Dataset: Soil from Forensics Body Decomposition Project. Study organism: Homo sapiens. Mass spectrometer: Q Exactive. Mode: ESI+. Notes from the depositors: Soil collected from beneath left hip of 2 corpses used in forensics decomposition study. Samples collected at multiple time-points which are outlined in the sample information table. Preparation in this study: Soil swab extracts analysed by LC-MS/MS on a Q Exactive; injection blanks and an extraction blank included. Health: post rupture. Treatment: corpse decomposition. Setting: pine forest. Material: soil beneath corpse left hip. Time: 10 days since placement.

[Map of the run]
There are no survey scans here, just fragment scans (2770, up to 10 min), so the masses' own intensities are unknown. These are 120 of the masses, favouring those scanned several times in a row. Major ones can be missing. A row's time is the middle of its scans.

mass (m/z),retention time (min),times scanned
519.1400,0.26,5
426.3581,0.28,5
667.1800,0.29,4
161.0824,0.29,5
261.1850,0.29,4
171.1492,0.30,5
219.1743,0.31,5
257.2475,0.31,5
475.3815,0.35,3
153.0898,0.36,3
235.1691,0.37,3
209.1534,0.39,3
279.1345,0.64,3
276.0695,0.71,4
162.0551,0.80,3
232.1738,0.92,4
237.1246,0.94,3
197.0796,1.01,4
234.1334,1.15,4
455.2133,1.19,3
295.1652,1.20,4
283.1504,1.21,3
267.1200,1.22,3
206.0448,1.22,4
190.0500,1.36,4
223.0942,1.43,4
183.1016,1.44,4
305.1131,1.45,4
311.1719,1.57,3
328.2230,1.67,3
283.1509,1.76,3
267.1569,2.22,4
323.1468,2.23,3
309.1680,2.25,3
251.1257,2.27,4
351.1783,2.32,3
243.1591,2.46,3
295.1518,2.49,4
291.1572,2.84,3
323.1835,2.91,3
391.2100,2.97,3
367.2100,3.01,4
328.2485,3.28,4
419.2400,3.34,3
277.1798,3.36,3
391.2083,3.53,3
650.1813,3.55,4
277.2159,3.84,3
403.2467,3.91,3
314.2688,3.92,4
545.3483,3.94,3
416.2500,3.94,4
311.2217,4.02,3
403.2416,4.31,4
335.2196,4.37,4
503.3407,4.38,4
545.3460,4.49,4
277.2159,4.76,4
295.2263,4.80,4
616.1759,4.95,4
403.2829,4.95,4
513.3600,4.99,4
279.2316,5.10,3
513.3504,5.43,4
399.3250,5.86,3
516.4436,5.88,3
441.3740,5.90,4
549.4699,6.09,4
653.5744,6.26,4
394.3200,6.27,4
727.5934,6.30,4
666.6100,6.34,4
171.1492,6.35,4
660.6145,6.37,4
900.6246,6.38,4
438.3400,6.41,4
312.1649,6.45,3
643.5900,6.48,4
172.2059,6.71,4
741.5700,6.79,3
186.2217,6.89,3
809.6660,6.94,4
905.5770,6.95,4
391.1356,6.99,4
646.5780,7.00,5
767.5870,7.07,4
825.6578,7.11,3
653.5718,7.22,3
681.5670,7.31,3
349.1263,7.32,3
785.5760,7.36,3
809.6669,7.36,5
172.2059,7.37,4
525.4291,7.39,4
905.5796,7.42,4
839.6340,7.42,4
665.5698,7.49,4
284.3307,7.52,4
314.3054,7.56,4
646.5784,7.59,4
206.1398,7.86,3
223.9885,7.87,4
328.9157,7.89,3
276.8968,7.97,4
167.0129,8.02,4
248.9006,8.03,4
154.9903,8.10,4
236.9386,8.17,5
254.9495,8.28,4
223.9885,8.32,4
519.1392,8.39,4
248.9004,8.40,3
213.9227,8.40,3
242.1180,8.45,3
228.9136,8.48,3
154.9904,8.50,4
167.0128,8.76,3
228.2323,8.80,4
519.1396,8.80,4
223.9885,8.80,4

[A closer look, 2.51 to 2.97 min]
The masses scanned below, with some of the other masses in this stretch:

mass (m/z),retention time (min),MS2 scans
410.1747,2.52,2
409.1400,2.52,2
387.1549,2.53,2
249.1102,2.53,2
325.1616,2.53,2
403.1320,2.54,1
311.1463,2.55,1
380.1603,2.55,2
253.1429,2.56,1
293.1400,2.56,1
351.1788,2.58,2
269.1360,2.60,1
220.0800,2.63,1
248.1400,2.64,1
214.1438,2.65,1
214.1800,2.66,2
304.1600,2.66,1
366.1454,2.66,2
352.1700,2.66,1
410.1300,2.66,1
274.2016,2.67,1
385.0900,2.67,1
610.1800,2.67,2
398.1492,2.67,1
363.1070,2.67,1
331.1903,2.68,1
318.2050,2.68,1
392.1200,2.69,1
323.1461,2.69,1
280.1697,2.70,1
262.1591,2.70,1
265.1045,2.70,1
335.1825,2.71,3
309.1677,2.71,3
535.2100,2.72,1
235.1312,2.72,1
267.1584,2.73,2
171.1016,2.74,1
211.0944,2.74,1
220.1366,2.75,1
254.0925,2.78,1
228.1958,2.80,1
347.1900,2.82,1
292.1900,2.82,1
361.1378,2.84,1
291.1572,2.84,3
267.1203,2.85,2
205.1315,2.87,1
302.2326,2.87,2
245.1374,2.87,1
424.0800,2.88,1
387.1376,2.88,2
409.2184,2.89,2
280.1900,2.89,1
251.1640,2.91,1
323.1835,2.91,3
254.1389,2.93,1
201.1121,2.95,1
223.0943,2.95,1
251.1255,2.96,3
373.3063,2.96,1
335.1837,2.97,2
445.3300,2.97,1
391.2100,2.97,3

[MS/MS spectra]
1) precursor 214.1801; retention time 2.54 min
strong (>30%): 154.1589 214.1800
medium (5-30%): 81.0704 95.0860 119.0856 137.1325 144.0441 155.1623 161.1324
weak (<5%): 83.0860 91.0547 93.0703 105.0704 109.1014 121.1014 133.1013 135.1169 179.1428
Fragment formulas: 161.1324 C12H17+, 154.1589 C10H20N+, 137.1325 C10H17+, 119.0856 C9H11+, 95.0860 C7H11+, 81.0704 C6H9+. C12H24NO2+; most likely C12H23NO2 as [M+H]+. No structure assigned. Estimated probability 0.97.

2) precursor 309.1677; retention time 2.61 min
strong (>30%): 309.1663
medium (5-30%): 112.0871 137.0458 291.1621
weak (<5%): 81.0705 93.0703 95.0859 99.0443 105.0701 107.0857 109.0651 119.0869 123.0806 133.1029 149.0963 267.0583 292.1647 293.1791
Low-mass fragments fit 107.0857 C8H11+, 105.0701 C8H9+, 95.0859 C7H11+, 93.0703 C7H9+, 81.0705 C6H9+. No confident formula. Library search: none.

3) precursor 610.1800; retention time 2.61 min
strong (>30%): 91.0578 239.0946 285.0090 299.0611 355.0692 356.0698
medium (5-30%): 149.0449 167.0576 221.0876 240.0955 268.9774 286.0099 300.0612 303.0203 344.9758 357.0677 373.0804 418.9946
Reads as siloxane background ion. Estimated probability 0.95.

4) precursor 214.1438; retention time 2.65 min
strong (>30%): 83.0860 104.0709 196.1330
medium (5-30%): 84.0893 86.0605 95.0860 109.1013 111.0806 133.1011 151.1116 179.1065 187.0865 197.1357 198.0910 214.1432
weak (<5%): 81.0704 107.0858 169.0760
Fragments: 196.1330 C11H18NO2+, 111.0806 C7H11O+, 104.0709 C4H10NO2+, 83.0860 C6H11+. Ion formula C11H20NO3+; adduct and structure open. Estimated probability 1.00.

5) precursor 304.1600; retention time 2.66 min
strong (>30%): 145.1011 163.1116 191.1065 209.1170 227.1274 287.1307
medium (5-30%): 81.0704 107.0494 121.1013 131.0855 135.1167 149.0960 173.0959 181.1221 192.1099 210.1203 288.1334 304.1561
Low-mass fragments fit 81.0704 C6H9+. No confident formula. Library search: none.

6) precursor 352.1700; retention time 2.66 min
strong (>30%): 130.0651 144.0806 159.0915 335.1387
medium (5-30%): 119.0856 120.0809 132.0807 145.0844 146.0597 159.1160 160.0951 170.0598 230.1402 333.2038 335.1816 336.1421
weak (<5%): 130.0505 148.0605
Low-mass fragments fit 159.0915 C10H11N2+, 144.0806 C10H10N+, 132.0807 C9H10N+, 130.0651 C9H8N+, 120.0809 C8H10N+. No confident formula. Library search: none.

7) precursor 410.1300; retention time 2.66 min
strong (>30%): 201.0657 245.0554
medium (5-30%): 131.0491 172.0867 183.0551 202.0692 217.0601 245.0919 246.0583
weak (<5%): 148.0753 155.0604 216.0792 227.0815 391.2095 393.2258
Formula candidates: C19H19F3N3O4+ 0.19. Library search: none.

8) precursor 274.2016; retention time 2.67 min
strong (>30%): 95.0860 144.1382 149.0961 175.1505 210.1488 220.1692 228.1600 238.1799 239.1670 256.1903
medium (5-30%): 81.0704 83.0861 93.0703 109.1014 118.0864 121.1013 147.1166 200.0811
C14H28NO4+; most likely C14H27NO4 as [M+H]+. No structure assigned. Estimated probability 0.82.

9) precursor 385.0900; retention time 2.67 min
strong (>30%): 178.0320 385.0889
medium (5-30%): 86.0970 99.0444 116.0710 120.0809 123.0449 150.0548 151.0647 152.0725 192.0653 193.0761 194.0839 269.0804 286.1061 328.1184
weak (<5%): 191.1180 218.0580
Low-mass fragments fit 123.0449 C7H7O2+, 120.0809 C8H10N+, 116.0710 C5H10NO2+, 86.0970 C5H12N+. Formula candidates: C17H17F3N2O3P+ 0.10. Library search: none.

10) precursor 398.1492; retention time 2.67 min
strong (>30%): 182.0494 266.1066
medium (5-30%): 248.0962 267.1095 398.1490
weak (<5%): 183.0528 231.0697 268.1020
Neutral losses: C5H8O4 to 266.1066. [M+H]+ of C16H23N5O5S; best candidate, uncertain: 2-Methylthioribosyl-trans-zeatin, CSc1nc(NCC=C(C)CO)c2ncn(C3OC(CO)C(O)C3O)c2n1. Estimated probability 0.70.
Structure candidates for C16H23N5O5S [M+H]+, most likely first:
2-Methylthioribosyl-trans-zeatin, CSc1nc(NCC=C(C)CO)c2ncn(C3OC(CO)C(O)C3O)c2n1, p=70%
none of these, p=30%

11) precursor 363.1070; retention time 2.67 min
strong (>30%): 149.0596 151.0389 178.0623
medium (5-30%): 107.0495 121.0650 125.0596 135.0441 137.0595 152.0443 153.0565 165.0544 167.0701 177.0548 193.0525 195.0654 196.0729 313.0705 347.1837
Assigned ions: 167.0701 C9H11O3+, 151.0389 C8H7O3+, 149.0596 C9H9O2+, 135.0441 C8H7O2+. C18H19O8+; most likely C18H18O8 as [M+H]+. No structure assigned. Estimated probability 0.86.
Structure candidates for C18H18O8 [M+H]+, most likely first:
COc1cc(C(=O)C(CO)Oc2ccc(C(=O)O)cc2OC)ccc1O (in silico), p=18%
none of these, p=82%

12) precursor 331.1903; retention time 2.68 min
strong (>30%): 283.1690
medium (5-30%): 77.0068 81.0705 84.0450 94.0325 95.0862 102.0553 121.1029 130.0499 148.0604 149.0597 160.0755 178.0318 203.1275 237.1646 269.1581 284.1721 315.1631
Fragments: 283.1690 C19H23O2+, 237.1646 C18H21+, 203.1275 C10H19O4+, 149.0597 C9H9O2+, 95.0862 C7H11+, 81.0705 C6H9+. C20H27O4+; most likely C20H26O4 as [M+H]+. No structure assigned. Estimated probability 0.73.

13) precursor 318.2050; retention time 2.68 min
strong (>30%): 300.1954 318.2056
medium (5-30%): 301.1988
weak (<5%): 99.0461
Neutral losses: H2O to 300.1954. Formula candidates: C19H28NO3+ 0.94. If right, neutral C19H27NO3, [M+H]+. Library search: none.

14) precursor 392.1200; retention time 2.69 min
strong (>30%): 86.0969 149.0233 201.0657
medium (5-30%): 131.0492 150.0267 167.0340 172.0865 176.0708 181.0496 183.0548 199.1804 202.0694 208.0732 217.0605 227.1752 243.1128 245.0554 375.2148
Low-mass fragments fit 86.0969 C5H12N+. No confident formula. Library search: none.

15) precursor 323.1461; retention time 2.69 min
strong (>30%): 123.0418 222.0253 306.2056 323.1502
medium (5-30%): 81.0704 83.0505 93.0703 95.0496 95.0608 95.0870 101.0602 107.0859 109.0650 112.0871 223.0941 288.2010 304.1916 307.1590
Low-mass fragments fit 107.0859 C8H11+, 95.0608 C5H7N2+, 93.0703 C7H9+, 81.0704 C6H9+. No confident formula. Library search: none.

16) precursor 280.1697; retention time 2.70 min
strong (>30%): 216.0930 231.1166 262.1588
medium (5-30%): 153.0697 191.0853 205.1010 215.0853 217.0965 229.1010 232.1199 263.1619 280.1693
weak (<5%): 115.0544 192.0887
Neutral losses: H2O to 262.1588. Assigned ions: 262.1588 C19H20N+, 231.1166 C18H15+, 205.1010 C16H13+, 191.0853 C15H11+. [M+H]+ of C19H21NO, probably E-10-Hydroxynortriptyline, CNCCC=C1c2ccccc2CC(O)c2ccccc21. Estimated probability 0.77. Likely class: Dibenzocycloheptenes.
Structure candidates for C19H21NO [M+H]+, most likely first:
E-10-Hydroxynortriptyline, CNCCC=C1c2ccccc2CC(O)c2ccccc21, p=77%
none of these, p=23%

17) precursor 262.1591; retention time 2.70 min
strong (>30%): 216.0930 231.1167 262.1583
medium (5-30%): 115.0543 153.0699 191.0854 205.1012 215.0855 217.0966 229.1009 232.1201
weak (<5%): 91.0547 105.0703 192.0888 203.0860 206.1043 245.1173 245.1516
Appears at about the same time as scan 16, and the two masses fit one molecule, C19H21NO, as [M+H]+ there and [M+H-H2O]+ here. So this ion is probably C19H20N+.

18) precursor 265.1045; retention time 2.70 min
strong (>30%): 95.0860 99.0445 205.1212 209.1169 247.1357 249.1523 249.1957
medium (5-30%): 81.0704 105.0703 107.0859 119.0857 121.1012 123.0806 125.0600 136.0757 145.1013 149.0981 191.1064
Low-mass fragments fit 119.0857 C9H11+, 107.0859 C8H11+, 105.0703 C8H9+, 95.0860 C7H11+, 81.0704 C6H9+. No confident formula. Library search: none.

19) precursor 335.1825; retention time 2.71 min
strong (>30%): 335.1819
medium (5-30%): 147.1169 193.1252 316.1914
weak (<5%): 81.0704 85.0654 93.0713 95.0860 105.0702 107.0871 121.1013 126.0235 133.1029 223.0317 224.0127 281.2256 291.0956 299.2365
Low-mass fragments fit 105.0702 C8H9+, 95.0860 C7H11+, 85.0654 C5H9O+, 81.0704 C6H9+. No confident formula. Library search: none.

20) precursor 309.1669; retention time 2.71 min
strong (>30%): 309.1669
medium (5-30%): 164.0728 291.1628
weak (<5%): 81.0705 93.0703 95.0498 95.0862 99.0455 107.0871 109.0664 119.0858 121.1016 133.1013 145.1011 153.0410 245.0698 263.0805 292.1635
Low-mass fragments fit 119.0858 C9H11+, 95.0862 C7H11+, 95.0498 C6H7O+, 93.0703 C7H9+, 81.0705 C6H9+. No confident formula. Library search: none.

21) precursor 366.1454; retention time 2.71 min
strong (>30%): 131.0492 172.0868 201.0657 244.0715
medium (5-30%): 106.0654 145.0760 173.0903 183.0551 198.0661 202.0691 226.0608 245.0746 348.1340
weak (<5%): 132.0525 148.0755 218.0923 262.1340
Assigned ions: 244.0715 C12H10N3O3+, 201.0657 C11H9N2O2+. Ion formula probably C20H20N3O4+. Estimated probability 0.53.

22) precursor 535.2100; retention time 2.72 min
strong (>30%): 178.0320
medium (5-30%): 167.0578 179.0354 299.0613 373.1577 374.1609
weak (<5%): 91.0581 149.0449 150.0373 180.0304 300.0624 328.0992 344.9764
Assigned product ions: 328.0992 C18H18NO3S+, 178.0320 C9H8NOS+. C26H35N2O8S+; most likely C26H34N2O8S as [M+H]+. No structure assigned. Estimated probability 0.92. Likely class: Benzothiazepines.
Structure candidates for C26H34N2O8S [M+H]+, most likely first:
COc1ccc(C2Sc3ccccc3N(CCN(C)C)C(=O)C2OC2OC(CO)C(O)C(O)C2O)cc1 (in silico), p=20%
none of these, p=80%

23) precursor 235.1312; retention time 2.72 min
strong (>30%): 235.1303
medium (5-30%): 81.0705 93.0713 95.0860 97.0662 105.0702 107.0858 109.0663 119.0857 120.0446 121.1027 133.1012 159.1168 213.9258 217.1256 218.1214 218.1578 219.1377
Low-mass fragments fit 119.0857 C9H11+, 107.0858 C8H11+, 105.0702 C8H9+, 95.0860 C7H11+, 81.0705 C6H9+. No confident formula. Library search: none.

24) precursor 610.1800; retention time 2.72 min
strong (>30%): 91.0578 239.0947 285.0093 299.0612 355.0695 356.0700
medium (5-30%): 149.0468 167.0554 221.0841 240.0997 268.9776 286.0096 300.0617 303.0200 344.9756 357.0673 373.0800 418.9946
Reads as siloxane background ion. Estimated probability 0.95.

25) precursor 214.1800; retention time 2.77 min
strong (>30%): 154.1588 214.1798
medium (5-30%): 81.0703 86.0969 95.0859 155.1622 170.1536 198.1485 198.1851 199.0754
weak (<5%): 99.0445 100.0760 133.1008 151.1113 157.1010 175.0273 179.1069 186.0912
Neutral losses: C2H4O2 to 154.1588. Assigned product ions: 198.1485 C11H20NO2+, 170.1536 C10H20NO+, 154.1588 C10H20N+, 95.0859 C7H11+, 86.0969 C5H12N+, 81.0703 C6H9+. C12H24NO2+; most likely C12H23NO2 as [M+H]+. No structure assigned. Estimated probability 0.73.

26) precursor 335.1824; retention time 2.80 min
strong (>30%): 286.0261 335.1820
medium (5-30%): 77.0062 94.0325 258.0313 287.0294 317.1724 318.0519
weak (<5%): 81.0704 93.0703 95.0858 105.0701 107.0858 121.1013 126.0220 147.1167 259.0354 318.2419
Ion formula probably C17H28NaO5+. This ion alone may not settle the call. Much of the strong signal is not assigned to this ion.

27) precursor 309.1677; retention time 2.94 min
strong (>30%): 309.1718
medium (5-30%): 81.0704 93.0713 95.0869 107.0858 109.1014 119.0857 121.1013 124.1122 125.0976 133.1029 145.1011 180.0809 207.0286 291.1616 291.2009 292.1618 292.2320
Ion formula probably C17H25O5+. This ion alone may not settle the call.

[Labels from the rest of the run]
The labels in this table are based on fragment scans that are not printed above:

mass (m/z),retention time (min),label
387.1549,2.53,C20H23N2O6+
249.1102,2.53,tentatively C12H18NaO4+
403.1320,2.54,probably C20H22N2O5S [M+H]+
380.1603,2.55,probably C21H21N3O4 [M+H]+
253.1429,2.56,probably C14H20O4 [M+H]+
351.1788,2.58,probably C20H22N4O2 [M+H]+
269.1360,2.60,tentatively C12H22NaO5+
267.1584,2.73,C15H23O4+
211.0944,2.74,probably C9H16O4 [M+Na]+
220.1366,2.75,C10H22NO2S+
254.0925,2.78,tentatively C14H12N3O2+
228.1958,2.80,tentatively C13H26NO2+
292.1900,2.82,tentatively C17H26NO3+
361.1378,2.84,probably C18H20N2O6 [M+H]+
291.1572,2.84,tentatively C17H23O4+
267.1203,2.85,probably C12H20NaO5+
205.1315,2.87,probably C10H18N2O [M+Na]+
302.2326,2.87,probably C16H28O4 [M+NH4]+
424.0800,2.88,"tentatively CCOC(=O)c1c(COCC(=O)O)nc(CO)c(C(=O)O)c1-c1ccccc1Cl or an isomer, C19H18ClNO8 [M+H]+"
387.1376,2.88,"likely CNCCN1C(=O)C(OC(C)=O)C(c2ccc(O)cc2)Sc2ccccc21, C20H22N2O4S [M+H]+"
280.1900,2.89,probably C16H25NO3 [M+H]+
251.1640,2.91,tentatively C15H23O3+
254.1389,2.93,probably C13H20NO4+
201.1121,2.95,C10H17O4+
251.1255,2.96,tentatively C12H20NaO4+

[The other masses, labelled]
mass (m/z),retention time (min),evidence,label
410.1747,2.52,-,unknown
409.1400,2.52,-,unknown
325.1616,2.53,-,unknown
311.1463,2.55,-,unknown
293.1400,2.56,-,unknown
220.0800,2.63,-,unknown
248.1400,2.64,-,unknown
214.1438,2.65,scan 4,C11H20NO3+
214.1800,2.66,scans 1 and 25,probably C12H23NO2 [M+H]+
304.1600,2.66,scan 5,unknown
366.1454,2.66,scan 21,tentatively C20H20N3O4+
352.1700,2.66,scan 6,unknown
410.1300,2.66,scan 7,unknown
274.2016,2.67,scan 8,probably C14H27NO4 [M+H]+
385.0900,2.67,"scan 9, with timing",probably [M+Na]+ of the molecule that gives 363.1070 (C18H18O8)
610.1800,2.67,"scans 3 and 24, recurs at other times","probably a siloxane background ion (perhaps background, or a peak's tail)"
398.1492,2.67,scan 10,"tentatively 2-Methylthioribosyl-trans-zeatin, C16H23N5O5S [M+H]+"
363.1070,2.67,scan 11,probably C18H18O8 [M+H]+
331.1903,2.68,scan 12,probably C20H26O4 [M+H]+
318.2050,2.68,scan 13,unknown
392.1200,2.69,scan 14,unknown
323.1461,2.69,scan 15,unknown
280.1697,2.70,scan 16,"likely E-10-Hydroxynortriptyline, C19H21NO [M+H]+"
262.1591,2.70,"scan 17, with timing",probably [M+H-H2O]+ of the molecule that gives 280.1697 (likely E-10-Hydroxynortriptyline)
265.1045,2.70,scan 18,unknown
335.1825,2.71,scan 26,tentatively C17H28NaO5+ (the spectrum may be mixed)
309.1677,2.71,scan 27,tentatively C17H25O5+
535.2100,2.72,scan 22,probably C26H34N2O8S [M+H]+
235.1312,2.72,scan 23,unknown
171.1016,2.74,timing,probably [M+H-H2O]+ of the molecule that gives 211.0944 (C9H16O4)
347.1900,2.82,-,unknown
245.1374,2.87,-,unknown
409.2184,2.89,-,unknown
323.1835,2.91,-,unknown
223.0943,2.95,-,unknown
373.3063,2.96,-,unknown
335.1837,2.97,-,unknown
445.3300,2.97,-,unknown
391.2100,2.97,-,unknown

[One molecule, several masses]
- At 2.67 min, 2 masses probably come from one molecule, C18H18O8: 363.1070 [M+H]+ and 385.0900 [M+Na]+.
- At 2.70 min, 2 masses probably come from one molecule, likely E-10-Hydroxynortriptyline (C19H21NO): 280.1697 [M+H]+ and 262.1591 [M+H-H2O]+.
- At 2.74 min, 2 masses probably come from one molecule, C9H16O4: 211.0944 [M+Na]+ and 171.1016 [M+H-H2O]+.